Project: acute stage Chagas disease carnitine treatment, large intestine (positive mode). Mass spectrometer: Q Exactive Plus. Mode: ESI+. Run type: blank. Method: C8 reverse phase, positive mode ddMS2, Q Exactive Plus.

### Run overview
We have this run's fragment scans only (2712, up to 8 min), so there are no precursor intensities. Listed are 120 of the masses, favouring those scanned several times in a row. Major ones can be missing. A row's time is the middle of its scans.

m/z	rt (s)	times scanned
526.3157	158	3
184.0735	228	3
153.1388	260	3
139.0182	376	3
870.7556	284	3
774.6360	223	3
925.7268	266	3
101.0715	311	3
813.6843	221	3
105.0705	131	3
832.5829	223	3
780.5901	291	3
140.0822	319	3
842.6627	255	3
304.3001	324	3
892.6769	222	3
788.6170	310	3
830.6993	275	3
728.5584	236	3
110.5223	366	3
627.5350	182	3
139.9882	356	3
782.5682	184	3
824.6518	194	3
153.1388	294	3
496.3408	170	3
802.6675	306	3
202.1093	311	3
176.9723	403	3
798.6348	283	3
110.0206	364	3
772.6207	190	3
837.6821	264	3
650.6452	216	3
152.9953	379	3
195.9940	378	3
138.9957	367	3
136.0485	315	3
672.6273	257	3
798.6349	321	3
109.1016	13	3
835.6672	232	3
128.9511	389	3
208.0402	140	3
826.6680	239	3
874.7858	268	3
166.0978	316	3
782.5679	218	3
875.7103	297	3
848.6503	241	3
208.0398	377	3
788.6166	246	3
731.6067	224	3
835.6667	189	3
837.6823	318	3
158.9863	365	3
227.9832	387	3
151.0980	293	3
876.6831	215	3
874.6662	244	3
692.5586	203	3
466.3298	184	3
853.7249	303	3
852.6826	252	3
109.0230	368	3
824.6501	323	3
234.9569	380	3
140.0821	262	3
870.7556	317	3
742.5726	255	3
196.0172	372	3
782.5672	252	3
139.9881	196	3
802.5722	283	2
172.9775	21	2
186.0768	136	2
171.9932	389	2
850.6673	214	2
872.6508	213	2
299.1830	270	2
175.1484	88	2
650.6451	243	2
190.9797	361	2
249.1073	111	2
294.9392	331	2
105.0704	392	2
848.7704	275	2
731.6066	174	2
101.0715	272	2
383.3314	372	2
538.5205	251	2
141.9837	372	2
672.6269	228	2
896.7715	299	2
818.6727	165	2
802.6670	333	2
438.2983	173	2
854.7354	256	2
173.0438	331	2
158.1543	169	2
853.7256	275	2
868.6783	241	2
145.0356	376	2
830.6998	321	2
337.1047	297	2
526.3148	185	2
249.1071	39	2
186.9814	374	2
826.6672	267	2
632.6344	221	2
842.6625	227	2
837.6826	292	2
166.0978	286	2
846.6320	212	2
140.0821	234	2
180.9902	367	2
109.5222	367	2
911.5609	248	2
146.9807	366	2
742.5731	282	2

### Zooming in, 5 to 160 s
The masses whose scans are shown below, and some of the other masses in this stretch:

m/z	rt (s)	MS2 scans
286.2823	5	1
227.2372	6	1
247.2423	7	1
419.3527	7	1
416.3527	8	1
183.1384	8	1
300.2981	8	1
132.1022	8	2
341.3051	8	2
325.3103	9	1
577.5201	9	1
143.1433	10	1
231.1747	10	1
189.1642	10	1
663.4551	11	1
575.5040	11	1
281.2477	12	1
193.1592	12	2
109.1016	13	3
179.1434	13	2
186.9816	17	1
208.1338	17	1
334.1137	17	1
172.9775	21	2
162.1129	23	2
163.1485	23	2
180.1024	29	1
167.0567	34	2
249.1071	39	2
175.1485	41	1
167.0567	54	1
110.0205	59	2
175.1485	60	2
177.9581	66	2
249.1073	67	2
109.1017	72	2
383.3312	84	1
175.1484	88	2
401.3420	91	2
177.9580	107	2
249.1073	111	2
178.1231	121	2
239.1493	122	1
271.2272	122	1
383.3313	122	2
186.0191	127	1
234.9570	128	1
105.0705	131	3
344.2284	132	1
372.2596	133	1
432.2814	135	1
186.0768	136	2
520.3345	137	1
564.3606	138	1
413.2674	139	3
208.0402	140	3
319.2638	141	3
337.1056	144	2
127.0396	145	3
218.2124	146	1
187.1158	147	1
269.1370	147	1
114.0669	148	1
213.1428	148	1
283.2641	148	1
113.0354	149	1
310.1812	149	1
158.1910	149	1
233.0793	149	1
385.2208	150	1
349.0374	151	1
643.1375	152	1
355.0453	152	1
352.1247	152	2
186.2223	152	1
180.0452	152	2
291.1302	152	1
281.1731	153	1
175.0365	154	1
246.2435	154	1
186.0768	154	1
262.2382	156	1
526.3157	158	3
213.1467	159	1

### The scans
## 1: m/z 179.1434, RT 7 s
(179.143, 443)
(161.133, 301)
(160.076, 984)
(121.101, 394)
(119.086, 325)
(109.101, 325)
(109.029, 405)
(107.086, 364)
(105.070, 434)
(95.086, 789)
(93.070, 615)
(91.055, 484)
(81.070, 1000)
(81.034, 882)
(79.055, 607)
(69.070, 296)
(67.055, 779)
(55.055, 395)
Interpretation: The ion is C12H19O+.
Peaks:
- 179.143 C12H19O+ precursor
- 161.133 C12H17+ loss of H2O
- 119.086 C9H11+ loss of C3H8O
- 109.101 C8H13+ loss of C4H6O
- 107.086 C8H11+ loss of C4H8O
- 105.070 C8H9+ loss of C4H10O
- 95.086 C7H11+ loss of C5H8O
- 93.070 C7H9+ loss of C5H10O
- 91.055 C7H7+ loss of C5H12O
- 81.070 C6H9+ loss of C6H10O
- 81.034 C5H5O+ loss of C7H14
- 79.055 C6H7+
- 69.070 C5H9+
- 67.055 C5H7+
- 55.055 C4H7+

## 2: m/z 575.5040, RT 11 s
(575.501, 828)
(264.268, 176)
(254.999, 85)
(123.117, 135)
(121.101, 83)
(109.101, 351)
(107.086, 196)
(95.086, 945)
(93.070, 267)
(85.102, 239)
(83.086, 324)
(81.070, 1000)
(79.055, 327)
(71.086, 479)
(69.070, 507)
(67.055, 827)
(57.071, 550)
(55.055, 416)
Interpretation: The ion is best explained as C37H67O4+.
Peaks:
- 575.501 C37H67O4+ precursor
- 123.117 C9H15+
- 109.101 C8H13+
- 107.086 C8H11+
- 95.086 C7H11+
- 93.070 C7H9+
- 85.102 C6H13+
- 83.086 C6H11+
- 81.070 C6H9+
- 79.055 C6H7+
- 71.086 C5H11+
- 69.070 C5H9+
- 67.055 C5H7+
- 57.071 C4H9+
- 55.055 C4H7+

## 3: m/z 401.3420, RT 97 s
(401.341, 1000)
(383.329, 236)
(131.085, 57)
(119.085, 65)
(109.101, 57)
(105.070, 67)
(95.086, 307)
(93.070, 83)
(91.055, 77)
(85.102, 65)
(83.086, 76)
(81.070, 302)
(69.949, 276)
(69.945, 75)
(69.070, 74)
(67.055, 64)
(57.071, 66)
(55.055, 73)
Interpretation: Ion C27H45O2+, likely [M+H]+ of C27H44O2; structure open.
Peaks:
- 401.341 C27H45O2+ precursor
- 119.085 C9H11+
- 109.101 C8H13+
- 105.070 C8H9+
- 95.086 C7H11+
- 93.070 C7H9+
- 91.055 C7H7+
- 85.102 C6H13+
- 83.086 C6H11+
- 81.070 C6H9+
- 69.070 C5H9+
- 67.055 C5H7+
- 57.071 C4H9+
- 55.055 C4H7+
Candidates for C27H44O2 [M+H]+, with the chance of each:
- 7-Oxocholesterol, CC(C)CCCC(C)C1CCC2C3C(=O)C=C4CC(O)CCC4(C)C3CCC12C: 34%
- 5.alpha.Cholest-7-ene-3.beta.ol-6-one, CC(C)CCCC(C)C1CCC2C3=CC(=O)C4CC(O)CCC4(C)C3CCC21C: 12%
- 7-Dehydrocholesterol 5,6-oxide, CC(C)CCCC(C)C1CCC2C3=CC4OC45CC(O)CCC5(C)C3CCC21C: 8%
- Colestolone, CC(C)CCCC(C)C1CC(=O)C2=C3CCC4CC(O)CCC4(C)C3CCC21C: 4%
- CC(C)CCCC(C)C1CCC2C3C(C=O)=C4CC(O)CCC4(C)C3CCC12C: 4%
- something else: 38%

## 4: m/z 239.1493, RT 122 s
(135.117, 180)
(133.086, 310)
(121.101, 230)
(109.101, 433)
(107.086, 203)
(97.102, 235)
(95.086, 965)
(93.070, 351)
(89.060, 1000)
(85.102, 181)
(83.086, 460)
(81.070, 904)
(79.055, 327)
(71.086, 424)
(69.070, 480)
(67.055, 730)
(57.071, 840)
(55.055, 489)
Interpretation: The ion is C10H23O6+.
Peaks:
- 133.086 C6H13O3+
- 109.101 C8H13+
- 107.086 C8H11+
- 97.102 C7H13+
- 95.086 C7H11+
- 93.070 C7H9+
- 89.060 C4H9O2+
- 85.102 C6H13+
- 83.086 C6H11+
- 81.070 C6H9+
- 79.055 C6H7+
- 71.086 C5H11+
- 69.070 C5H9+
- 67.055 C5H7+
- 57.071 C4H9+
- 55.055 C4H7+

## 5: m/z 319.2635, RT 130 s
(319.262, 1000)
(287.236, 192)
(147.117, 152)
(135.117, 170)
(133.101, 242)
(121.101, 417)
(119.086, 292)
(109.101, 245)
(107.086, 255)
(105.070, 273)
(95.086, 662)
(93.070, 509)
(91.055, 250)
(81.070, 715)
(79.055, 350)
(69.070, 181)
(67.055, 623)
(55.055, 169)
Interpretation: The ion is C21H35O2+.
Peaks:
- 319.262 C21H35O2+ precursor
- 147.117 C11H15+
- 135.117 C10H15+
- 133.101 C10H13+
- 119.086 C9H11+
- 109.101 C8H13+
- 107.086 C8H11+
- 105.070 C8H9+
- 95.086 C7H11+
- 93.070 C7H9+
- 91.055 C7H7+
- 81.070 C6H9+
- 79.055 C6H7+
- 69.070 C5H9+
- 67.055 C5H7+
- 55.055 C4H7+

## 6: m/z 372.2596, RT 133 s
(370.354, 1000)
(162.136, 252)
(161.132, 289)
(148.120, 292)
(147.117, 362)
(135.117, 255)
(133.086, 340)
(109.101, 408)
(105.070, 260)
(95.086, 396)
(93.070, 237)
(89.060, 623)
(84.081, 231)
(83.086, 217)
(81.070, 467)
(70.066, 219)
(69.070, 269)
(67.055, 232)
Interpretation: Small ions: 161.132 C12H17+, 147.117 C11H15+, 135.117 C10H15+, 133.086 C6H13O3+, 109.101 C8H13+, 105.070 C8H9+, 95.086 C7H11+, 93.070 C7H9+, 89.060 C4H9O2+, 84.081 C5H10N+, 83.086 C6H11+, 81.070 C6H9+, 70.066 C4H8N+, 69.070 C5H9+, 67.055 C5H7+. Formula: undetermined. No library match.

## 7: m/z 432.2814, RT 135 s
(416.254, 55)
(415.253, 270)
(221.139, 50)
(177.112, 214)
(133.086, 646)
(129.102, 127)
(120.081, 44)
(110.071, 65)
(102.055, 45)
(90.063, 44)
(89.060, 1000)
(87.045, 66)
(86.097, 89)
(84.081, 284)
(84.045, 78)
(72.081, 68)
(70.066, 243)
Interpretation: The ion is C18H42NO10+. Class: Organooxygen compounds.
Peaks:
- 221.139 C10H21O5+
- 177.112 C8H17O4+
- 133.086 C6H13O3+
- 89.060 C4H9O2+
- 87.045 C4H7O2+

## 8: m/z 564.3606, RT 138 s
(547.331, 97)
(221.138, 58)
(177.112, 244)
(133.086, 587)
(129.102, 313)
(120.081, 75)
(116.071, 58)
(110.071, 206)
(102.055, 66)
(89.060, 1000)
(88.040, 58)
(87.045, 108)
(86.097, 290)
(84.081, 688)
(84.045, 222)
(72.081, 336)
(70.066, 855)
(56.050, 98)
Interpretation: The ion is C24H54NO13+. Class: Organooxygen compounds.
Peaks:
- 177.112 C8H17O4+
- 133.086 C6H13O3+
- 89.060 C4H9O2+
- 87.045 C4H7O2+

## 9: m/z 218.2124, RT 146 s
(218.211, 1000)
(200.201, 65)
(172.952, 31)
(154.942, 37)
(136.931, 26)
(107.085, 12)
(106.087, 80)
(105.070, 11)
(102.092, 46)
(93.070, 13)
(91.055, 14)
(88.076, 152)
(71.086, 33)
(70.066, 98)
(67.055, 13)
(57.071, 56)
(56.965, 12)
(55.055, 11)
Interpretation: [M+H]+ of C12H27NO2; best candidate, uncertain: 2-[2-hydroxyethyl(octyl)amino]ethanol, CCCCCCCCN(CCO)CCO. Class: Organonitrogen compounds.
Peaks:
- 218.211 C12H28NO2+ precursor
- 200.201 C12H26NO+ loss of H2O
- 107.085 C8H11+
- 106.087 C4H12NO2+
- 102.092 C5H12NO+
- 93.070 C7H9+
- 88.076 C4H10NO+
- 71.086 C5H11+
- 70.066 C4H8N+
- 67.055 C5H7+
- 57.071 C4H9+
- 55.055 C4H7+
Candidates, with the chance of each:
- 2-[2-hydroxyethyl(octyl)amino]ethanol, CCCCCCCCN(CCO)CCO as [M+H]+: 56%
- Dodecanoic acid, CCCCCCCCCCCC(=O)O as [M+NH4]+: 7%
- something else: 37%

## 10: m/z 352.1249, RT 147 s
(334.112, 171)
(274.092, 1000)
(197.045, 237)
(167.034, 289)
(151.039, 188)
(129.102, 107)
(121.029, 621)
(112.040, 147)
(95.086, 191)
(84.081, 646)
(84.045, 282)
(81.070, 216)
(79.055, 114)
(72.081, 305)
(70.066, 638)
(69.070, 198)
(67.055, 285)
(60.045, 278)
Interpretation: Ion formula probably C13H22NO10+. This scan alone may not settle the call.
Peaks:
- 167.034 C8H7O4+
- 151.039 C8H7O3+
- 121.029 C7H5O2+
- 112.040 C5H6NO2+
- 95.086 C7H11+
- 84.081 C5H10N+
- 84.045 C4H6NO+
- 81.070 C6H9+
- 79.055 C6H7+
- 72.081 C4H10N+
- 70.066 C4H8N+
- 69.070 C5H9+
- 67.055 C5H7+
- 60.045 C2H6NO+
Candidates for C13H21NO10 [M+H]+, with the chance of each:
- N-Acetyl-9-O-acetylneuraminic acid, CC(=O)NC1C(O)CC(O)(C(=O)O)OC1C(O)C(O)COC(C)=O: 7%
- CC(=O)NC1C(OC(C)=O)CC(O)(C(=O)O)OC1C(O)C(O)CO: 4%
- something else: 89%

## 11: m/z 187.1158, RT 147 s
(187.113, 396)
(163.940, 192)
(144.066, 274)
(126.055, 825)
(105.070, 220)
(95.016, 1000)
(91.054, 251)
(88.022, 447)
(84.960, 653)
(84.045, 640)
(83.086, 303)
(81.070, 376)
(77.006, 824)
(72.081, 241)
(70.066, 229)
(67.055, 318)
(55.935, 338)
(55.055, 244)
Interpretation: Small ions: 83.086 C6H11+, 81.070 C6H9+, 67.055 C5H7+, 55.055 C4H7+. Formula: undetermined. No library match.

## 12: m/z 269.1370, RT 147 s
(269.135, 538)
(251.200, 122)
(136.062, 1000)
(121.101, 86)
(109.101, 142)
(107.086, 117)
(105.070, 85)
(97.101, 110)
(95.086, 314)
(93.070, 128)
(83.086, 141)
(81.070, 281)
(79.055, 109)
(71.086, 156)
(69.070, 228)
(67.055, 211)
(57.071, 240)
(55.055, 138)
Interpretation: Small ions: 136.062 C5H6N5+, 109.101 C8H13+, 107.086 C8H11+, 105.070 C8H9+, 97.101 C7H13+, 95.086 C7H11+, 93.070 C7H9+, 83.086 C6H11+, 81.070 C6H9+, 79.055 C6H7+, 71.086 C5H11+, 69.070 C5H9+, 67.055 C5H7+. Formula: undetermined. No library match.

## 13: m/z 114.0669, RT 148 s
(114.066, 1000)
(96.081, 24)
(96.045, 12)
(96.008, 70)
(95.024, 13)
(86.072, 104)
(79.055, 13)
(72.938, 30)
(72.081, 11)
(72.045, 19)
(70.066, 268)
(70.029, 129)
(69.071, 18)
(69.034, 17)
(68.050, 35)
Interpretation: Ion C4H8N3O+, likely [M+H]+ of C4H7N3O; structure open.

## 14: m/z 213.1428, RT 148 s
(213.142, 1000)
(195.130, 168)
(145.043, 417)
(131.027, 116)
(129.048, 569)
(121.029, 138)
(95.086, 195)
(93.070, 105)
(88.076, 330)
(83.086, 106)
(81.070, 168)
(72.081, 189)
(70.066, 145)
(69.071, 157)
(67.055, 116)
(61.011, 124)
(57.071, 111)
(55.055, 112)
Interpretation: Small ions: 95.086 C7H11+, 93.070 C7H9+, 83.086 C6H11+, 81.070 C6H9+, 72.081 C4H10N+, 70.066 C4H8N+, 69.071 C5H9+, 67.055 C5H7+. Formula: undetermined. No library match.

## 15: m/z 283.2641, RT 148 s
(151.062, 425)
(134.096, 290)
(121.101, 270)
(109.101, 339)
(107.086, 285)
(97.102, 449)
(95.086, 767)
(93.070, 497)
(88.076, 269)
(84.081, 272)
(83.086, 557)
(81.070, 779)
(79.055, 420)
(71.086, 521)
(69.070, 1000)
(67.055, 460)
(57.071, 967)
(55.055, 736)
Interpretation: Small ions: 109.101 C8H13+, 97.102 C7H13+, 95.086 C7H11+, 83.086 C6H11+, 81.070 C6H9+, 79.055 C6H7+, 71.086 C5H11+, 69.070 C5H9+, 67.055 C5H7+. Formula: undetermined. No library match.

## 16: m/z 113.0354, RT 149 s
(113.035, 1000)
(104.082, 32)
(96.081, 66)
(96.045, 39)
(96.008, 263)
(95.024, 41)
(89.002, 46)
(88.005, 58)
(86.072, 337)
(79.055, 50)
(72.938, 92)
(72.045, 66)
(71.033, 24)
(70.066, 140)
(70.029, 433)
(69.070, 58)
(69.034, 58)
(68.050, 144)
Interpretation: Neutral losses: NH3 to 96.008, HNCO to 70.029. Small ions: 96.008 C4H2NO2+, 95.024 C4H3N2O+, 70.029 C3H4NO+, 69.034 C4H5O+. Formula: undetermined. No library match.

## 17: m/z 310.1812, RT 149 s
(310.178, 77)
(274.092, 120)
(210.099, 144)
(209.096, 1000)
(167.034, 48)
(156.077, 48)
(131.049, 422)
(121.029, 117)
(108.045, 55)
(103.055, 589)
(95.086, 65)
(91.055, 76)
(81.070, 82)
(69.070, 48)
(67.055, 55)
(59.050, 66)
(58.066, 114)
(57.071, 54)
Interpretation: Ion formula probably C20H24NO2+. This scan alone may not settle the call.
Peaks:
- 310.178 C20H24NO2+ precursor
- 209.096 C15H13O+
- 131.049 C9H7O+
- 121.029 C7H5O2+
- 108.045 C6H6NO+
- 103.055 C8H7+
- 95.086 C7H11+
- 91.055 C7H7+
- 81.070 C6H9+
- 69.070 C5H9+
- 67.055 C5H7+
- 59.050 C3H7O+
- 58.066 C3H8N+
- 57.071 C4H9+

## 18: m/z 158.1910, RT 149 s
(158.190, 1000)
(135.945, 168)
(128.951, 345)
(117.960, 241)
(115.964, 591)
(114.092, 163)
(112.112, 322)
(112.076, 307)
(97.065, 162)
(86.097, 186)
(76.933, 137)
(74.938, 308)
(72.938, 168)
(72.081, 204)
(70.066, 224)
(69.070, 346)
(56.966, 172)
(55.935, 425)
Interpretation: Small ions: 86.097 C5H12N+, 72.081 C4H10N+. Formula: undetermined. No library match.

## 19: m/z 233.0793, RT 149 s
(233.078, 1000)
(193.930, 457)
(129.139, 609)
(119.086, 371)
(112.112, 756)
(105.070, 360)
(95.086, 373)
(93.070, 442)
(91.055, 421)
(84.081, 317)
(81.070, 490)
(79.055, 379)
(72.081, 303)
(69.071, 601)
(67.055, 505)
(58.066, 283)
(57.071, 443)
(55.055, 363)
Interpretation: Small ions: 119.086 C9H11+, 105.070 C8H9+, 95.086 C7H11+, 93.070 C7H9+, 91.055 C7H7+, 84.081 C5H10N+, 81.070 C6H9+, 79.055 C6H7+, 72.081 C4H10N+, 69.071 C5H9+, 67.055 C5H7+, 58.066 C3H8N+, 55.055 C4H7+. Formula: undetermined. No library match.

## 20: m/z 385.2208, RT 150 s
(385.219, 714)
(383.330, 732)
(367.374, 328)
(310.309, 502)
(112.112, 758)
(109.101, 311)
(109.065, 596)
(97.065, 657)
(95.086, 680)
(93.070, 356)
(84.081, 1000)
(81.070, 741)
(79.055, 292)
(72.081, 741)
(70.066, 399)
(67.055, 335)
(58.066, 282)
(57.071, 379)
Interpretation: Small ions: 112.112 C7H14N+, 109.101 C8H13+, 109.065 C7H9O+, 97.065 C6H9O+, 95.086 C7H11+, 93.070 C7H9+, 84.081 C5H10N+, 81.070 C6H9+, 79.055 C6H7+, 72.081 C4H10N+, 70.066 C4H8N+, 67.055 C5H7+, 58.066 C3H8N+, 57.071 C4H9+. Formula: undetermined. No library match.

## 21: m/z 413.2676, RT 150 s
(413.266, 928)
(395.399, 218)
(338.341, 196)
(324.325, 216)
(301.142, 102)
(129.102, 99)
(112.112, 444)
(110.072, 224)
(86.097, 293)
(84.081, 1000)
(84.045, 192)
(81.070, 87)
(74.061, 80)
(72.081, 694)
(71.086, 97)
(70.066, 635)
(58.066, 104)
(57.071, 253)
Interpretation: Small ions: 129.102 C6H13N2O+, 112.112 C7H14N+, 110.072 C5H8N3+, 86.097 C5H12N+, 84.081 C5H10N+, 84.045 C4H6NO+, 81.070 C6H9+, 74.061 C3H8NO+, 72.081 C4H10N+, 71.086 C5H11+, 70.066 C4H8N+, 58.066 C3H8N+, 57.071 C4H9+. Formula: undetermined. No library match.

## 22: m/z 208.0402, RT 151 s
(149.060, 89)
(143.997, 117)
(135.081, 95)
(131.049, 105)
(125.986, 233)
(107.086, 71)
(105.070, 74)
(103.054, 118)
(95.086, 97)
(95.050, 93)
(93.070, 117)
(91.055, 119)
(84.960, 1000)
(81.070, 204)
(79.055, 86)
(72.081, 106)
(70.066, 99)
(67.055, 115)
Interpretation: Small ions: 72.081 C4H10N+, 70.066 C4H8N+. Formula: undetermined. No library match.

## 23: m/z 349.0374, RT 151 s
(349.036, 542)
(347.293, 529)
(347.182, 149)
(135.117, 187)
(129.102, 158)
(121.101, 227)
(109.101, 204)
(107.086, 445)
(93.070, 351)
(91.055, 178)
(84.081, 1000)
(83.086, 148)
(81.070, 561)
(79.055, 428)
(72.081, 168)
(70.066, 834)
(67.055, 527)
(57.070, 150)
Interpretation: [M+K]+ of C12H14N4O4S, probably Sulfadimethoxine, COc1cc(NS(=O)(=O)c2ccc(N)cc2)nc(OC)n1. This scan alone may not settle the call.
Peaks:
- 349.036 C12H14KN4O4S+ precursor
- 109.101 C8H13+
- 107.086 C8H11+
- 93.070 C7H9+
- 91.055 C7H7+
- 84.081 C5H10N+
- 83.086 C6H11+
- 81.070 C6H9+
- 79.055 C6H7+
- 72.081 C4H10N+
- 70.066 C4H8N+
- 67.055 C5H7+
- 57.070 C4H9+
Candidates for C12H14N4O4S [M+K]+, with the chance of each:
- Sulfadimethoxine, COc1cc(NS(=O)(=O)c2ccc(N)cc2)nc(OC)n1: 77%
- something else: 23%

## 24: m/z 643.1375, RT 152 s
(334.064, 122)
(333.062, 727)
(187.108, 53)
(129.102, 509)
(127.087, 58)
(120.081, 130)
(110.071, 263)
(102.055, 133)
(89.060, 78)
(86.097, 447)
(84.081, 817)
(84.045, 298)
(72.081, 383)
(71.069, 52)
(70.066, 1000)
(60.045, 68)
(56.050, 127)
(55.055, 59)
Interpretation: Elutes with scan 23, and together they fit one molecule, C12H14N4O4S, as [M+K]+ there and [2M+Na]+ here. Going by this scan only: Small ions: 129.102 C6H13N2O+, 127.087 C6H11N2O+, 120.081 C8H10N+, 110.071 C5H8N3+, 102.055 C4H8NO2+, 89.060 C4H9O2+, 86.097 C5H12N+, 84.081 C5H10N+, 84.045 C4H6NO+, 72.081 C4H10N+, 70.066 C4H8N+, 60.045 C2H6NO+, 55.055 C4H7+. Formula: undetermined. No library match.

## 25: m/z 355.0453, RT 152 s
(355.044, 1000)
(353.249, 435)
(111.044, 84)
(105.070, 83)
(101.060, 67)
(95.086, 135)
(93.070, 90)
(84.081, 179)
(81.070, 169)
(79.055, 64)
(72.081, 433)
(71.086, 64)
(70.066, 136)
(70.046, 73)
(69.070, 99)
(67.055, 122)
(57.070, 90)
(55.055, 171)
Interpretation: Appears at about the same time as scan 23, and the two masses fit one molecule, C12H14N4O4S, as [M+K]+ there and [M+2Na-H]+ here. Without that clue: Small ions: 111.044 C6H7O2+, 105.070 C8H9+, 101.060 C5H9O2+, 95.086 C7H11+, 93.070 C7H9+, 84.081 C5H10N+, 81.070 C6H9+, 79.055 C6H7+, 72.081 C4H10N+, 71.086 C5H11+, 70.066 C4H8N+, 69.070 C5H9+, 67.055 C5H7+, 57.070 C4H9+, 55.055 C4H7+. Formula: undetermined. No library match.

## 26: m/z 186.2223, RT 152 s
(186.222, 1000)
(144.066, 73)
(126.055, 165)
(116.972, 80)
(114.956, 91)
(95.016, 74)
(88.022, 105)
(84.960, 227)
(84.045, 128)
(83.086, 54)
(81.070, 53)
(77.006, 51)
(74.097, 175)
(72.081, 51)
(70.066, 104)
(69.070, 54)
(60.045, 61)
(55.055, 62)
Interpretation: Ion formula probably C12H28N+. This scan alone may not settle the call.

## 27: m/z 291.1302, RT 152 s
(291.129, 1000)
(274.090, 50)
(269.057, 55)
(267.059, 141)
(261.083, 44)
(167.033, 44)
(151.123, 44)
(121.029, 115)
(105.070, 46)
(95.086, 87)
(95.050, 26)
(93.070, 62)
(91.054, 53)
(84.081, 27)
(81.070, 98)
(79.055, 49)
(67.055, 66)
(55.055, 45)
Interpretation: Ion formula probably C10H19N4O6+. This spectrum alone may not be enough to confirm it.
Peaks:
- 291.129 C10H19N4O6+ precursor
- 261.083 C8H13N4O6+ loss of C2H6
- 167.033 C8H7O4+
- 151.123 C9H15N2+
- 121.029 C7H5O2+
- 105.070 C8H9+
- 95.086 C7H11+
- 95.050 C6H7O+
- 93.070 C7H9+
- 91.054 C7H7+
- 84.081 C5H10N+
- 81.070 C6H9+
- 79.055 C6H7+
- 67.055 C5H7+
- 55.055 C4H7+
Candidates for C10H18N4O6 [M+H]+, with the chance of each:
- N=C(N)NCCCC(NC(=O)CC(O)C(=O)O)C(=O)O: 8%
- Argininosuccinic acid, N=C(NCCCC(N)C(=O)O)NC(CC(=O)O)C(=O)O: 4%
- something else: 88%

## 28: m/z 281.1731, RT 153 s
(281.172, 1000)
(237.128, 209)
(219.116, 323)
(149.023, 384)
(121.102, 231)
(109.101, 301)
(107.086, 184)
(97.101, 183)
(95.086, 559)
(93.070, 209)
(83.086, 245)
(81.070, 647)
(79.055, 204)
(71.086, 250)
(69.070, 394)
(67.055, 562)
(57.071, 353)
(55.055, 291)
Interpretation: Small ions: 109.101 C8H13+, 107.086 C8H11+, 97.101 C7H13+, 95.086 C7H11+, 93.070 C7H9+, 83.086 C6H11+, 81.070 C6H9+, 79.055 C6H7+, 71.086 C5H11+, 69.070 C5H9+, 67.055 C5H7+, 57.071 C4H9+, 55.055 C4H7+. Formula: undetermined. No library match.

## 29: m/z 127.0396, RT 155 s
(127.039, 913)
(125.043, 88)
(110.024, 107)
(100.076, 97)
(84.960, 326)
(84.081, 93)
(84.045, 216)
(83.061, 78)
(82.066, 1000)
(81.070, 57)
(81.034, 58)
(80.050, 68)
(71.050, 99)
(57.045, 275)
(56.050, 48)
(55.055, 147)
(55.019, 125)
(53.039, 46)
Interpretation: The ion is C6H7O3+. This scan alone may not settle the call. Some main peaks are unassigned, so the spectrum may be mixed.

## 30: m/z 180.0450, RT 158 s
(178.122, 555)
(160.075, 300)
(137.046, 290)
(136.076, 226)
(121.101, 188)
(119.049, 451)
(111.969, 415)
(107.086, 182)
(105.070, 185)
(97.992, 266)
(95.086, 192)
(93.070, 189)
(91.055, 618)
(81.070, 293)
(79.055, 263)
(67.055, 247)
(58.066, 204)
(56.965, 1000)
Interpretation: Reads as inorganic or metal-containing ion. This scan alone may not settle the call.

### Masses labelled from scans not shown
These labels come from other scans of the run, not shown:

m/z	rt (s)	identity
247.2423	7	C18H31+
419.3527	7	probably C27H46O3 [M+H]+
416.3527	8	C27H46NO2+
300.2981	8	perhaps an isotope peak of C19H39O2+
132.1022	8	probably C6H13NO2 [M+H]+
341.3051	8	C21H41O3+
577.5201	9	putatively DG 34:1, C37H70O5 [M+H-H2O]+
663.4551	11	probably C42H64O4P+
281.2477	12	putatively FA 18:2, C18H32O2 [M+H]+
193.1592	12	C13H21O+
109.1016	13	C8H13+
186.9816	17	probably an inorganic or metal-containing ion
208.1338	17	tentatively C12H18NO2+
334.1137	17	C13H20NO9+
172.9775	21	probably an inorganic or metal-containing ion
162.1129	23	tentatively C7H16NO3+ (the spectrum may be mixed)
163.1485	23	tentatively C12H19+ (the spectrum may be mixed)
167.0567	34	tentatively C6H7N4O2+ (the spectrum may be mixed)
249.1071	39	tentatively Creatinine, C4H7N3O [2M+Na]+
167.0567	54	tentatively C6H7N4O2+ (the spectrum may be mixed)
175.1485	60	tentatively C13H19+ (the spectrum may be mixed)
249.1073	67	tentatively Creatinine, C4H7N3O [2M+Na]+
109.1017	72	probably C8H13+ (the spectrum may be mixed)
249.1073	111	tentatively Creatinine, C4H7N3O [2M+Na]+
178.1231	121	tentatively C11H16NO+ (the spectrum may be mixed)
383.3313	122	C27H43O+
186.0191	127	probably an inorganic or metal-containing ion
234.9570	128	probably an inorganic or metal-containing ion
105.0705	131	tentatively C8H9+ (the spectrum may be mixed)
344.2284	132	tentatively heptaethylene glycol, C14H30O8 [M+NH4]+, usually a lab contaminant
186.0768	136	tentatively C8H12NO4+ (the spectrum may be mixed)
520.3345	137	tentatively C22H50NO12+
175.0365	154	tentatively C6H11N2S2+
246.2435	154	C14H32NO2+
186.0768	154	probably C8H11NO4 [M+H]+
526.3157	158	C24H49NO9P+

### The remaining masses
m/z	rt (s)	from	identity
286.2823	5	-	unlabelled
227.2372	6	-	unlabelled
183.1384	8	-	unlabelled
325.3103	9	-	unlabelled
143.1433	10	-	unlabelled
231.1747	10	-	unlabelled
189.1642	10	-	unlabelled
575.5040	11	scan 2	C37H67O4+
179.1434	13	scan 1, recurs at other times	C12H19O+ (perhaps background, or a peak's tail)
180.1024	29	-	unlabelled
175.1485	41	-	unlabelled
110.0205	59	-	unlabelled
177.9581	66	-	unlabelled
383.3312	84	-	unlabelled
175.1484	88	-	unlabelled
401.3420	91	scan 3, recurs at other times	probably C27H44O2 [M+H]+ (perhaps background, or a peak's tail)
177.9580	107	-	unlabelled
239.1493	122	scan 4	C10H23O6+
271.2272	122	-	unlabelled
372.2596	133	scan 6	unlabelled
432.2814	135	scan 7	C18H42NO10+
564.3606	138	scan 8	C24H54NO13+
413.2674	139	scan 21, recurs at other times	unlabelled (perhaps background, or a peak's tail)
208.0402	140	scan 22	unlabelled
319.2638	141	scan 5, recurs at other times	C21H35O2+ (perhaps background, or a peak's tail)
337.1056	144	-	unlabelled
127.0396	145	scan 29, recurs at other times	probably C6H7O3+ (the spectrum may be mixed) (perhaps background, or a peak's tail)
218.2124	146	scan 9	tentatively 2-[2-hydroxyethyl(octyl)amino]ethanol, C12H27NO2 [M+H]+, usually a lab contaminant
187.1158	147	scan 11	unlabelled
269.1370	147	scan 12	unlabelled
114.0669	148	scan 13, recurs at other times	probably C4H7N3O [M+H]+ (perhaps background, or a peak's tail)
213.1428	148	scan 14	unlabelled
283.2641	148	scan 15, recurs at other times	unlabelled (perhaps background, or a peak's tail)
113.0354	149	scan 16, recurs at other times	unlabelled (perhaps background, or a peak's tail)
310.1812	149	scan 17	tentatively C20H24NO2+
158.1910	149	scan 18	unlabelled
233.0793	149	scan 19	unlabelled
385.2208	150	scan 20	unlabelled
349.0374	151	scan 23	likely Sulfadimethoxine, C12H14N4O4S [M+K]+, often an added standard
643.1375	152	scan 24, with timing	probably [2M+Na]+ of the molecule that gives 349.0374 (likely Sulfadimethoxine), often an added standard
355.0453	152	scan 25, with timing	probably [M+2Na-H]+ of the molecule that gives 349.0374 (likely Sulfadimethoxine), often an added standard
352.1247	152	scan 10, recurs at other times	tentatively C13H22NO10+ (perhaps background, or a peak's tail)
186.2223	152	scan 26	tentatively C12H28N+
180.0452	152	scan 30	probably an inorganic or metal-containing ion
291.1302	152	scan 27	tentatively C10H19N4O6+
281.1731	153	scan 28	unlabelled
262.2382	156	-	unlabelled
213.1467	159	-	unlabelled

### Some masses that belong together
- At 151 s, 3 masses probably come from one molecule, likely Sulfadimethoxine (C12H14N4O4S), often an added standard: 349.0374 [M+K]+, 355.0453 [M+2Na-H]+ and 643.1375 [2M+Na]+.